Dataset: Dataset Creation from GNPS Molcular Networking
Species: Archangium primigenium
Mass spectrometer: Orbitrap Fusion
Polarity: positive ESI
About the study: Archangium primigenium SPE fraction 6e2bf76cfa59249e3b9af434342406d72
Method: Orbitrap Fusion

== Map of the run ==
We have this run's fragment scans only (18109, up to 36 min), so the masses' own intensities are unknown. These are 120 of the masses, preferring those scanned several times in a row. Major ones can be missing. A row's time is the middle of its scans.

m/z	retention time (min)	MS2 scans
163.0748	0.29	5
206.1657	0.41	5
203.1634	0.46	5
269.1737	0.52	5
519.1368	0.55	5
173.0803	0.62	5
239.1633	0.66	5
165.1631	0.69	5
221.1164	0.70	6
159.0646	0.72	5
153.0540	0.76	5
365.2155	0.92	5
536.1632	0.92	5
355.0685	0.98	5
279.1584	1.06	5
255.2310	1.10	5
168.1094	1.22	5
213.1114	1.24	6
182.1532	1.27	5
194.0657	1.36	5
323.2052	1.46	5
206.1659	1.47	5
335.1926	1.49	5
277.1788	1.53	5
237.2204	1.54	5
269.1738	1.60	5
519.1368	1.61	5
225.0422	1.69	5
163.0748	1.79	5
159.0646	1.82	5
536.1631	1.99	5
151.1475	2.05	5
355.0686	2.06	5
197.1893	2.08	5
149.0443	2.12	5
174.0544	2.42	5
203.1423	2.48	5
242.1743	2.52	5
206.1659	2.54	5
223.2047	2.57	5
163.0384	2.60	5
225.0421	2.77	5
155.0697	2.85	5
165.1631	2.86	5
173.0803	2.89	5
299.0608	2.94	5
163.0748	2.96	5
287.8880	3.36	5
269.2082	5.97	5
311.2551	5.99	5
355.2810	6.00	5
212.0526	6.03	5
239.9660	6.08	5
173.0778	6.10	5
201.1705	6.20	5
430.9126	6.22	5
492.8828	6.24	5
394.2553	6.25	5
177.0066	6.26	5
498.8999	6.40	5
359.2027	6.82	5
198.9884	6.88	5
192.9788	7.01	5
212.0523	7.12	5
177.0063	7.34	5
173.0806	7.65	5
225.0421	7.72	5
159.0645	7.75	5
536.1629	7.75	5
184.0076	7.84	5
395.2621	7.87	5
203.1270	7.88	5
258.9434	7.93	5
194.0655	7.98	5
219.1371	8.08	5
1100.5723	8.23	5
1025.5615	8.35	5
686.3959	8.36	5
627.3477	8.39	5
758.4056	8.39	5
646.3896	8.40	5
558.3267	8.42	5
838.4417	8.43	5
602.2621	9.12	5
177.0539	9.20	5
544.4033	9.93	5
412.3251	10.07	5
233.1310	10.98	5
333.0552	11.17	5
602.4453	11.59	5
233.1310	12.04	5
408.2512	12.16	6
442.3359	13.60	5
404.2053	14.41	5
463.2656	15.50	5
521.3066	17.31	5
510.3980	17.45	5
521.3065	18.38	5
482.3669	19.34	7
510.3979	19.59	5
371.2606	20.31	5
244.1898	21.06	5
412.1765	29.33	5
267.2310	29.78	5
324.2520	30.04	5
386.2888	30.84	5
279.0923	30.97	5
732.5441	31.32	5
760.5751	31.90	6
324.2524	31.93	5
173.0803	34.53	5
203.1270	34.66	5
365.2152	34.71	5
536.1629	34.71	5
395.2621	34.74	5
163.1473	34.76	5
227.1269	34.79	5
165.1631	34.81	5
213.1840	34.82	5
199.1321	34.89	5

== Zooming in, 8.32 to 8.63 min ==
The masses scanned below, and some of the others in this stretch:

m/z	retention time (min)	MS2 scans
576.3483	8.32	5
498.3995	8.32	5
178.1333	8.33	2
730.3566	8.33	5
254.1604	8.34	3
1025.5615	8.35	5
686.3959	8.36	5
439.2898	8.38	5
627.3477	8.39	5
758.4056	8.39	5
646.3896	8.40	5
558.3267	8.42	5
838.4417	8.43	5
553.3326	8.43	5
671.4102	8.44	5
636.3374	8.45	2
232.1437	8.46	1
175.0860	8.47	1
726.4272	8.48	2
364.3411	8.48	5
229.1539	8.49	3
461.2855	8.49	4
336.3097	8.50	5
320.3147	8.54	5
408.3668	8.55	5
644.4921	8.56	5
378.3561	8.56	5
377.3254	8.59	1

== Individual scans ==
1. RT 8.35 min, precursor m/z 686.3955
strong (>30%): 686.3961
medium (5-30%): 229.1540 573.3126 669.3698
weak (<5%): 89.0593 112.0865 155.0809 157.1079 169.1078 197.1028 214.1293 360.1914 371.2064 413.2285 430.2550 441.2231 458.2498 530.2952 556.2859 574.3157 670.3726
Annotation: [M+H]+ of C33H51N9O7; a weak lead is CCC(C)C(NC(=O)C1CCCN1C(=O)C(Cc1ccccc1)NC(=O)C1CCCN1C(=O)CNC(=O)C(N)CCCNC(=N)N)C(=O)O or something close to it.
Peak formulas, by exact mass: 686.3961 C33H52N9O7+ (precursor); 669.3698 C33H49N8O7+; 573.3126 C27H41N8O6+; 556.2859 C27H38N7O6+; 530.2952 C27H40N5O6+; 458.2498 C22H32N7O4+; 441.2231 C22H29N6O4+; 430.2550 C21H32N7O3+; 413.2285 C21H29N6O3+; 371.2064 C20H27N4O3+; 229.1540 C11H21N2O3+; 214.1293 C8H16N5O2+; 197.1028 C8H13N4O2+; 169.1078 C7H13N4O+; 157.1079 C6H13N4O+; 155.0809 C7H11N2O2+; 112.0865 C5H10N3+

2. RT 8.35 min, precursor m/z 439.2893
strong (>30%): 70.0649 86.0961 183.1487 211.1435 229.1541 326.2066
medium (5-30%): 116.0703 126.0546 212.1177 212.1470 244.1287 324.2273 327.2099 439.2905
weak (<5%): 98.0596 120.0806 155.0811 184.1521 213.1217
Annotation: Ion C22H39N4O5+, likely [M+H]+ of C22H38N4O5; structure open.
Structure candidates for C22H38N4O5 [M+H]+, most likely first: CC(C)CC(N)C(=O)N1CCCC1C(=O)N1CCCC1C(=O)NC(CC(C)C)C(=O)O 0.04; CCC(C)C(NC(=O)C1CCCN1C(=O)C1CCCN1C(=O)C(N)CC(C)C)C(=O)O (in silico) 0.04; CCC(C)C(N)C(=O)N1CCCC1C(=O)N1CCCC1C(=O)NC(C(=O)O)C(C)CC (in silico) 0.03; CCC(C)C(N)C(=O)N1CCCC1C(=O)N1CCCC1C(=O)NC(CC(C)C)C(=O)O (in silico) 0.03; other 0.86
Peak formulas, by exact mass: 439.2905 C22H39N4O5+ (precursor); 326.2066 C16H28N3O4+; 324.2273 C17H30N3O3+; 244.1287 C10H18N3O4+; 229.1541 C11H21N2O3+; 212.1177 C13H14N3+; 211.1435 C11H19N2O2+; 183.1487 C10H19N2O+; 155.0811 C7H11N2O2+; 126.0546 C6H8NO2+; 120.0806 C8H10N+; 116.0703 C5H10NO2+; 98.0596 C5H8NO+; 86.0961 C5H12N+; 70.0649 C4H8N+

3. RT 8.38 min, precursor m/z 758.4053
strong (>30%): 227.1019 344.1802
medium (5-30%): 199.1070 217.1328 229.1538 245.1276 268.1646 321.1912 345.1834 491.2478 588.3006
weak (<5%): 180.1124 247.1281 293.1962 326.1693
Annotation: Ion C37H56N7O10+, likely [M+H]+ of C37H55N7O10; structure open. Likely class: Carboxylic acids and derivatives.
Structure candidates for C37H55N7O10 [M+H]+, most likely first: CC(NC(=O)C(N)C(C)C)C(=O)N1CCCC1C(=O)NC(Cc1ccccc1)C(=O)N1CCCC1C(=O)NC(CCC(=O)O)C(=O)NC(C(=O)O)C(C)C (in silico) 0.22; other 0.78
Peak formulas, by exact mass: 588.3006 C29H42N5O8+; 491.2478 C24H35N4O7+; 344.1802 C15H26N3O6+; 326.1693 C15H24N3O5+; 321.1912 C16H25N4O3+; 293.1962 C15H25N4O2+; 268.1646 C13H22N3O3+; 247.1281 C10H19N2O5+; 245.1276 C14H17N2O2+; 229.1538 C11H21N2O3+; 227.1019 C10H15N2O4+; 217.1328 C13H17N2O+; 199.1070 C9H15N2O3+; 180.1124 C9H14N3O+

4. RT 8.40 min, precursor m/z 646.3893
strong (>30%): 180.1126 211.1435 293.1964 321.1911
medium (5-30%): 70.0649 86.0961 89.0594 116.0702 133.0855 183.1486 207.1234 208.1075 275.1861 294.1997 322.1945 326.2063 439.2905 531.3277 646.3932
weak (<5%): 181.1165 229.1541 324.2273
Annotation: By mass alone: 116.0702 C5H10NO2+, 89.0594 C4H9O2+, 86.0961 C5H12N+, 70.0649 C4H8N+. Formula: undetermined. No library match.

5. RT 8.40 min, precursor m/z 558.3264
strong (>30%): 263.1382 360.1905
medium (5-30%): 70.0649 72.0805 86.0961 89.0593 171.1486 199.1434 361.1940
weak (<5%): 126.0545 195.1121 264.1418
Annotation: [M+H]+ of C29H43N5O6; a weak lead is CC(C)C(N)C(=O)NC(C(=O)N1CCCC1C(=O)N1CCCC1C(=O)NC(Cc1ccccc1)C(=O)O)C(C)C or something close to it.
Peak formulas, by exact mass: 360.1905 C19H26N3O4+; 263.1382 C14H19N2O3+; 199.1434 C10H19N2O2+; 195.1121 C10H15N2O2+; 171.1486 C9H19N2O+; 126.0545 C6H8NO2+; 86.0961 C5H12N+; 72.0805 C4H10N+; 70.0649 C4H8N+

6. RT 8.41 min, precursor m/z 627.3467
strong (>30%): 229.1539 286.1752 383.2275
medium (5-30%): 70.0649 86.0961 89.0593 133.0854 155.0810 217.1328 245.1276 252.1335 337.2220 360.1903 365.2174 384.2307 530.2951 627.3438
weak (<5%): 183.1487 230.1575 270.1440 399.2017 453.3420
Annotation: [M+H]+ of C32H46N6O7; a weak lead is Isoleucine, L-prolyl-phenylalanyl-prolylglycyl-prolyl-, CCC(C)C(NC(=O)C1CCCN1C(=O)CNC(=O)C1CCCN1C(=O)C(Cc1ccccc1)NC(=O)C1CCCN1)C(=O)O or something close to it. Likely class: Polypeptides.
Peak formulas, by exact mass: 627.3438 C32H47N6O7+ (precursor); 530.2951 C27H40N5O6+; 399.2017 C21H27N4O4+; 383.2275 C18H31N4O5+; 365.2174 C18H29N4O4+; 360.1903 C19H26N3O4+; 337.2220 C17H29N4O3+; 286.1752 C13H24N3O4+; 270.1440 C12H20N3O4+; 252.1335 C12H18N3O3+; 245.1276 C14H17N2O2+; 229.1539 C11H21N2O3+; 217.1328 C13H17N2O+; 183.1487 C10H19N2O+; 155.0810 C7H11N2O2+; 86.0961 C5H12N+; 70.0649 C4H8N+

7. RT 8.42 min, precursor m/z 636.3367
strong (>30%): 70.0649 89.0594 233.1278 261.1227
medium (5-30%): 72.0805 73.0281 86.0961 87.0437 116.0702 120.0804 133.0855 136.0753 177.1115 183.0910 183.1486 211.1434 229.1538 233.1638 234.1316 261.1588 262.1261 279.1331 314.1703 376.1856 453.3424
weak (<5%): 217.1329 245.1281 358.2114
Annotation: Ion C34H46N5O7+, likely [M+H]+ of C34H45N5O7; structure open.
Structure candidates for C34H45N5O7 [M+H]+, most likely first: CCC(C)C(NC(=O)C(N)Cc1ccccc1)C(=O)N1CCCC1C(=O)NC(Cc1ccc(O)cc1)C(=O)N1CCCC1C(=O)O (in silico) 0.07; CC(C)CC(NC(=O)C(N)Cc1ccccc1)C(=O)N1CCCC1C(=O)NC(Cc1ccc(O)cc1)C(=O)N1CCCC1C(=O)O (in silico) 0.03; other 0.90
Peak formulas, by exact mass: 376.1856 C19H26N3O5+; 358.2114 C20H28N3O3+; 314.1703 C14H24N3O5+; 279.1331 C14H19N2O4+; 261.1588 C15H21N2O2+; 261.1227 C14H17N2O3+; 245.1281 C14H17N2O2+; 233.1638 C14H21N2O+; 233.1278 C13H17N2O2+; 229.1538 C11H21N2O3+; 217.1329 C13H17N2O+; 211.1434 C11H19N2O2+; 183.1486 C10H19N2O+; 183.0910 C12H11N2+; 136.0753 C8H10NO+; 120.0804 C8H10N+; 116.0702 C5H10NO2+; 87.0437 C4H7O2+; 86.0961 C5H12N+; 73.0281 C3H5O2+; 72.0805 C4H10N+; 70.0649 C4H8N+

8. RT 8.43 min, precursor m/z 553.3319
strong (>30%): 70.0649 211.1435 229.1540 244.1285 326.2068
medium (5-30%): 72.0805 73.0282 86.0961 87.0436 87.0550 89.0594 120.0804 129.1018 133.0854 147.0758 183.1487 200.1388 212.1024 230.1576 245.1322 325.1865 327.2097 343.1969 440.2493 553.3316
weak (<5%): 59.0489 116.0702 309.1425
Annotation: Ion C26H45N6O7+, likely [M+H]+ of C26H44N6O7; structure open.
Peak formulas, by exact mass: 553.3316 C26H45N6O7+ (precursor); 440.2493 C20H34N5O6+; 343.1969 C15H27N4O5+; 326.2068 C16H28N3O4+; 325.1865 C15H25N4O4+; 309.1425 C15H21N2O5+; 244.1285 C10H18N3O4+; 229.1540 C11H21N2O3+; 212.1024 C9H14N3O3+; 211.1435 C11H19N2O2+; 200.1388 C9H18N3O2+; 183.1487 C10H19N2O+; 147.0758 C5H11N2O3+; 129.1018 C6H13N2O+; 120.0804 C8H10N+; 116.0702 C5H10NO2+; 87.0550 C3H7N2O+; 87.0436 C4H7O2+; 86.0961 C5H12N+; 73.0282 C3H5O2+; 72.0805 C4H10N+; 70.0649 C4H8N+; 59.0489 C3H7O+

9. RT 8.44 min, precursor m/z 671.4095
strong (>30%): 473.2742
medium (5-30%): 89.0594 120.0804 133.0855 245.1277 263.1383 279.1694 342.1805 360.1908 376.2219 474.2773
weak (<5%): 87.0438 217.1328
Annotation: [M+H]+ of C35H54N6O7; a weak lead is CC(C)CC(NC(=O)C(Cc1ccccc1)NC(=O)C1CCCN1C(=O)C1CCCN1C(=O)C(NC(=O)C(N)C(C)C)C(C)C)C(=O)O or something close to it.
Structure candidates for C35H54N6O7 [M+H]+, most likely first: CC(C)CC(NC(=O)C(Cc1ccccc1)NC(=O)C1CCCN1C(=O)C1CCCN1C(=O)C(NC(=O)C(N)C(C)C)C(C)C)C(=O)O 0.26; CCC(C)C(NC(=O)C(Cc1ccccc1)NC(=O)C1CCCN1C(=O)C1CCCN1C(=O)C(NC(=O)C(N)C(C)C)C(C)C)C(=O)O (in silico) 0.06; other 0.68
Peak formulas, by exact mass: 473.2742 C25H37N4O5+; 376.2219 C20H30N3O4+; 360.1908 C19H26N3O4+; 342.1805 C19H24N3O3+; 279.1694 C15H23N2O3+; 263.1383 C14H19N2O3+; 245.1277 C14H17N2O2+; 217.1328 C13H17N2O+; 120.0804 C8H10N+; 87.0438 C4H7O2+

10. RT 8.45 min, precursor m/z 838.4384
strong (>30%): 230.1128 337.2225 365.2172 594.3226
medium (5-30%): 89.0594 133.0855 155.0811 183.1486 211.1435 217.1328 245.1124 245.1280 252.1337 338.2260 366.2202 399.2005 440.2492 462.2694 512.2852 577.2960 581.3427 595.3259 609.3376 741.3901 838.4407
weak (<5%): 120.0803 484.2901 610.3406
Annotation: By mass alone: 155.0811 C7H11N2O2+, 89.0594 C4H9O2+. Formula: undetermined. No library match.

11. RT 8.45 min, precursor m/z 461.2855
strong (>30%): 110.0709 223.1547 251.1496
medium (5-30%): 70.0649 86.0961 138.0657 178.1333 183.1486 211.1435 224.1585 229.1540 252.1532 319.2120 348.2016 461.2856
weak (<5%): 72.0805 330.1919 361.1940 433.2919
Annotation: By mass alone: 138.0657 C6H8N3O+, 110.0709 C5H8N3+, 86.0961 C5H12N+, 70.0649 C4H8N+. Ranked ion formulas (unconfirmed): C23H37N6O4+ 0.22. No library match.

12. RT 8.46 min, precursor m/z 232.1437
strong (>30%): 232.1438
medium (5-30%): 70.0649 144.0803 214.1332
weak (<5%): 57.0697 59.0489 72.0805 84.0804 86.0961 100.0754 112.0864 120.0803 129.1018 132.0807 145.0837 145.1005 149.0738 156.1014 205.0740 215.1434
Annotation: Best ion formula, uncertain: C13H18N3O+.
Peak formulas, by exact mass: 232.1438 C13H18N3O+ (precursor); 214.1332 C13H16N3+; 145.1005 C11H13+; 144.0803 C10H10N+; 132.0807 C9H10N+; 129.1018 C6H13N2O+; 120.0803 C8H10N+; 112.0864 C5H10N3+; 100.0754 C5H10NO+; 86.0961 C5H12N+; 84.0804 C5H10N+; 72.0805 C4H10N+; 70.0649 C4H8N+; 59.0489 C3H7O+; 57.0697 C4H9+

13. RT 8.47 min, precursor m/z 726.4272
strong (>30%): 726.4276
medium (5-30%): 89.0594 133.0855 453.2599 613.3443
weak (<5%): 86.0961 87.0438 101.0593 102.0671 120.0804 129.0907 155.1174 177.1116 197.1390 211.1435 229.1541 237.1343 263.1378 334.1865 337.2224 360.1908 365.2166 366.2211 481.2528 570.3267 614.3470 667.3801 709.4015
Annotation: Losses from the precursor: NH3 to 709.4015. By mass alone: 155.1174 C8H15N2O+, 129.0907 C7H13O2+, 120.0804 C8H10N+, 101.0593 C5H9O2+, 89.0594 C4H9O2+, 87.0438 C4H7O2+, 86.0961 C5H12N+. Formula: undetermined. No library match.

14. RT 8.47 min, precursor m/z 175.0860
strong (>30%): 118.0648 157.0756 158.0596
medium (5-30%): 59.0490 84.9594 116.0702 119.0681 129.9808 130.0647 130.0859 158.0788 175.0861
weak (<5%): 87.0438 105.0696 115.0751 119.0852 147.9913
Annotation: Ion C10H11N2O+, likely [M+H]+ of C10H10N2O; structure open.
Structure candidates for C10H10N2O [M+H]+, most likely first: 2-amino-1-(1H-indol-3-yl)ethanone, NCC(=O)c1c[nH]c2ccccc12 0.33; other 0.67
Peak formulas, by exact mass: 175.0861 C10H11N2O+ (precursor); 158.0596 C10H8NO+; 157.0756 C10H9N2+; 130.0647 C9H8N+; 119.0852 C9H11+; 118.0648 C8H8N+; 105.0696 C8H9+; 59.0490 C3H7O+

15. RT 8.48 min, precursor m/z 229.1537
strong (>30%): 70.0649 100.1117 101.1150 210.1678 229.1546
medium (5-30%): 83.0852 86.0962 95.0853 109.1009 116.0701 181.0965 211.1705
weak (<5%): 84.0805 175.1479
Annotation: Best ion formula, uncertain: C11H21N2O3+. Possibly formed in the source.
Peak formulas, by exact mass: 229.1546 C11H21N2O3+ (precursor); 181.0965 C9H13N2O2+; 116.0701 C5H10NO2+; 109.1009 C8H13+; 100.1117 C6H14N+; 95.0853 C7H11+; 86.0962 C5H12N+; 84.0805 C5H10N+; 83.0852 C6H11+; 70.0649 C4H8N+

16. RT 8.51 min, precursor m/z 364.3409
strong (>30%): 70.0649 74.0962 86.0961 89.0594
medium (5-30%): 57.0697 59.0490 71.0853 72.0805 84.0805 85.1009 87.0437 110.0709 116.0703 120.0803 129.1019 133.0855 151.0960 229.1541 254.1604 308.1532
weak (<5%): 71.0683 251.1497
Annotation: Best ion formula, uncertain: C20H46NO4+. This spectrum alone may not be enough to confirm it.
Peak formulas, by exact mass: 151.0960 C6H15O4+; 87.0437 C4H7O2+; 85.1009 C6H13+; 71.0853 C5H11+; 59.0490 C3H7O+; 57.0697 C4H9+

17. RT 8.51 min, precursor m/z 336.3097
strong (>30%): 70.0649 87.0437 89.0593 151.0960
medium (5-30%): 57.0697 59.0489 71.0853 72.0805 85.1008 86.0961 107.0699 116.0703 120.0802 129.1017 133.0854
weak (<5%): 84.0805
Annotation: The ion is C18H42NO4+.
Peak formulas, by exact mass: 151.0960 C6H15O4+; 107.0699 C4H11O3+; 87.0437 C4H7O2+; 85.1008 C6H13+; 71.0853 C5H11+; 59.0489 C3H7O+; 57.0697 C4H9+

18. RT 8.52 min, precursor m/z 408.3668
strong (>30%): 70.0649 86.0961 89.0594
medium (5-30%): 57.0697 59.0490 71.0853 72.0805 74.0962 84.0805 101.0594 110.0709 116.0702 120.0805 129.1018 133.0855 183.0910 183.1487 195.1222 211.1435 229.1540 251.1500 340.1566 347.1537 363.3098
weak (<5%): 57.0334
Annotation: Best ion formula, uncertain: C22H50NO5+. This scan alone may not settle the call.
Peak formulas, by exact mass: 363.3098 C20H43O5+; 195.1222 C8H19O5+; 101.0594 C5H9O2+; 71.0853 C5H11+; 59.0490 C3H7O+; 57.0697 C4H9+; 57.0334 C3H5O+

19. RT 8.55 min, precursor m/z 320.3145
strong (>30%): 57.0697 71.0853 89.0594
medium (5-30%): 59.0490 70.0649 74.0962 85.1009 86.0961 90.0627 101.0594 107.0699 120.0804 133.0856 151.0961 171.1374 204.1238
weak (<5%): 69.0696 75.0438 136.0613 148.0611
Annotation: Best ion formula, uncertain: C18H42NO3+.
Structure candidates for C18H38O3 [M+NH4]+, most likely first: 2-(2-tetradecoxyethoxy)ethanol, CCCCCCCCCCCCCCOCCOCCO 0.23; other 0.77
Peak formulas, by exact mass: 171.1374 C10H19O2+; 107.0699 C4H11O3+; 101.0594 C5H9O2+; 85.1009 C6H13+; 75.0438 C3H7O2+; 71.0853 C5H11+; 69.0696 C5H9+; 59.0490 C3H7O+; 57.0697 C4H9+

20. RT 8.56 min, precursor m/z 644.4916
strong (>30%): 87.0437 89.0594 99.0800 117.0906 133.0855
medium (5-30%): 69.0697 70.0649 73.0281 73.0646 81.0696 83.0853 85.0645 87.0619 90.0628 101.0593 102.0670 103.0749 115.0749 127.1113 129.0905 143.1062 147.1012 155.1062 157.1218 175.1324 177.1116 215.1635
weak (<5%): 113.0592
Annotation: Best ion formula, uncertain: C32H70NO11+.
Peak formulas, by exact mass: 215.1635 C12H23O3+; 177.1116 C8H17O4+; 175.1324 C9H19O3+; 157.1218 C9H17O2+; 155.1062 C9H15O2+; 147.1012 C7H15O3+; 143.1062 C8H15O2+; 129.0905 C7H13O2+; 127.1113 C8H15O+; 117.0906 C6H13O2+; 115.0749 C6H11O2+; 113.0592 C6H9O2+; 103.0749 C5H11O2+; 101.0593 C5H9O2+; 99.0800 C6H11O+; 89.0594 C4H9O2+; 87.0437 C4H7O2+; 85.0645 C5H9O+; 83.0853 C6H11+; 81.0696 C6H9+; 73.0646 C4H9O+; 73.0281 C3H5O2+; 69.0697 C5H9+

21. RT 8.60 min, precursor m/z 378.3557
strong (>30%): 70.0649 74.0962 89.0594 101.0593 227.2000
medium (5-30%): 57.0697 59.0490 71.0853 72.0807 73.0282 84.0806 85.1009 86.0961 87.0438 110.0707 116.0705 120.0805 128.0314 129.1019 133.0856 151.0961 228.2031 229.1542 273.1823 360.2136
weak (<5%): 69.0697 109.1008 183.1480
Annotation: By mass alone: 151.0961 C6H15O4+, 129.1019 C6H13N2O+, 120.0805 C8H10N+, 116.0705 C5H10NO2+, 110.0707 C5H8N3+, 101.0593 C5H9O2+, 89.0594 C4H9O2+, 87.0438 C4H7O2+, 86.0961 C5H12N+, 85.1009 C6H13+, 84.0806 C5H10N+, 74.0962 C4H12N+, 73.0282 C3H5O2+, 72.0807 C4H10N+, 71.0853 C5H11+, 70.0649 C4H8N+, 59.0490 C3H7O+, 57.0697 C4H9+. Formula: undetermined. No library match.

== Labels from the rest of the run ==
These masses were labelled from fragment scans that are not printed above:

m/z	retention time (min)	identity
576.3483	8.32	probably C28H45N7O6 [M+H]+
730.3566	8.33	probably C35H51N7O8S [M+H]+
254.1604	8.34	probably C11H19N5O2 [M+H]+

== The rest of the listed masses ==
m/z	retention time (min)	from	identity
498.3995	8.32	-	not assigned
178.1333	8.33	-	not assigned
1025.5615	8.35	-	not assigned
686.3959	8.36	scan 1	tentatively CCC(C)C(NC(=O)C1CCCN1C(=O)C(Cc1ccccc1)NC(=O)C1CCCN1C(=O)CNC(=O)C(N)CCCNC(=N)N)C(=O)O or an isomer, C33H51N9O7 [M+H]+
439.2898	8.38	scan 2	probably C22H38N4O5 [M+H]+
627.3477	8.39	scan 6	tentatively Isoleucine, L-prolyl-phenylalanyl-prolylglycyl-prolyl- or an isomer, C32H46N6O7 [M+H]+
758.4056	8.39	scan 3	probably C37H55N7O10 [M+H]+
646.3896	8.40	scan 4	not assigned
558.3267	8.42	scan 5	tentatively CC(C)C(N)C(=O)NC(C(=O)N1CCCC1C(=O)N1CCCC1C(=O)NC(Cc1ccccc1)C(=O)O)C(C)C or an isomer, C29H43N5O6 [M+H]+
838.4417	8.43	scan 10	not assigned
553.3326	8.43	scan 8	probably C26H44N6O7 [M+H]+
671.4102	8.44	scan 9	tentatively CC(C)CC(NC(=O)C(Cc1ccccc1)NC(=O)C1CCCN1C(=O)C1CCCN1C(=O)C(NC(=O)C(N)C(C)C)C(C)C)C(=O)O or an isomer, C35H54N6O7 [M+H]+
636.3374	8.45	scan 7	probably C34H45N5O7 [M+H]+
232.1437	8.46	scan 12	tentatively C13H18N3O+
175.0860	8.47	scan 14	probably C10H10N2O [M+H]+
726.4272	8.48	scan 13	not assigned
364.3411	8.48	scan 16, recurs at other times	tentatively C20H46NO4+ (perhaps background, or a peak's tail)
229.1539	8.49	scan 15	tentatively C11H21N2O3+
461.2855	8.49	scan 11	not assigned
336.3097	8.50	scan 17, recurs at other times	C18H42NO4+ (perhaps background, or a peak's tail)
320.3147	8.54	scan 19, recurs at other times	tentatively C18H42NO3+ (perhaps background, or a peak's tail)
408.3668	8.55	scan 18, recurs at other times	tentatively C22H50NO5+ (perhaps background, or a peak's tail)
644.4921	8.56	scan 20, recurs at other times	tentatively C32H70NO11+ (perhaps background, or a peak's tail)
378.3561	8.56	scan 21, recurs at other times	not assigned (perhaps background, or a peak's tail)
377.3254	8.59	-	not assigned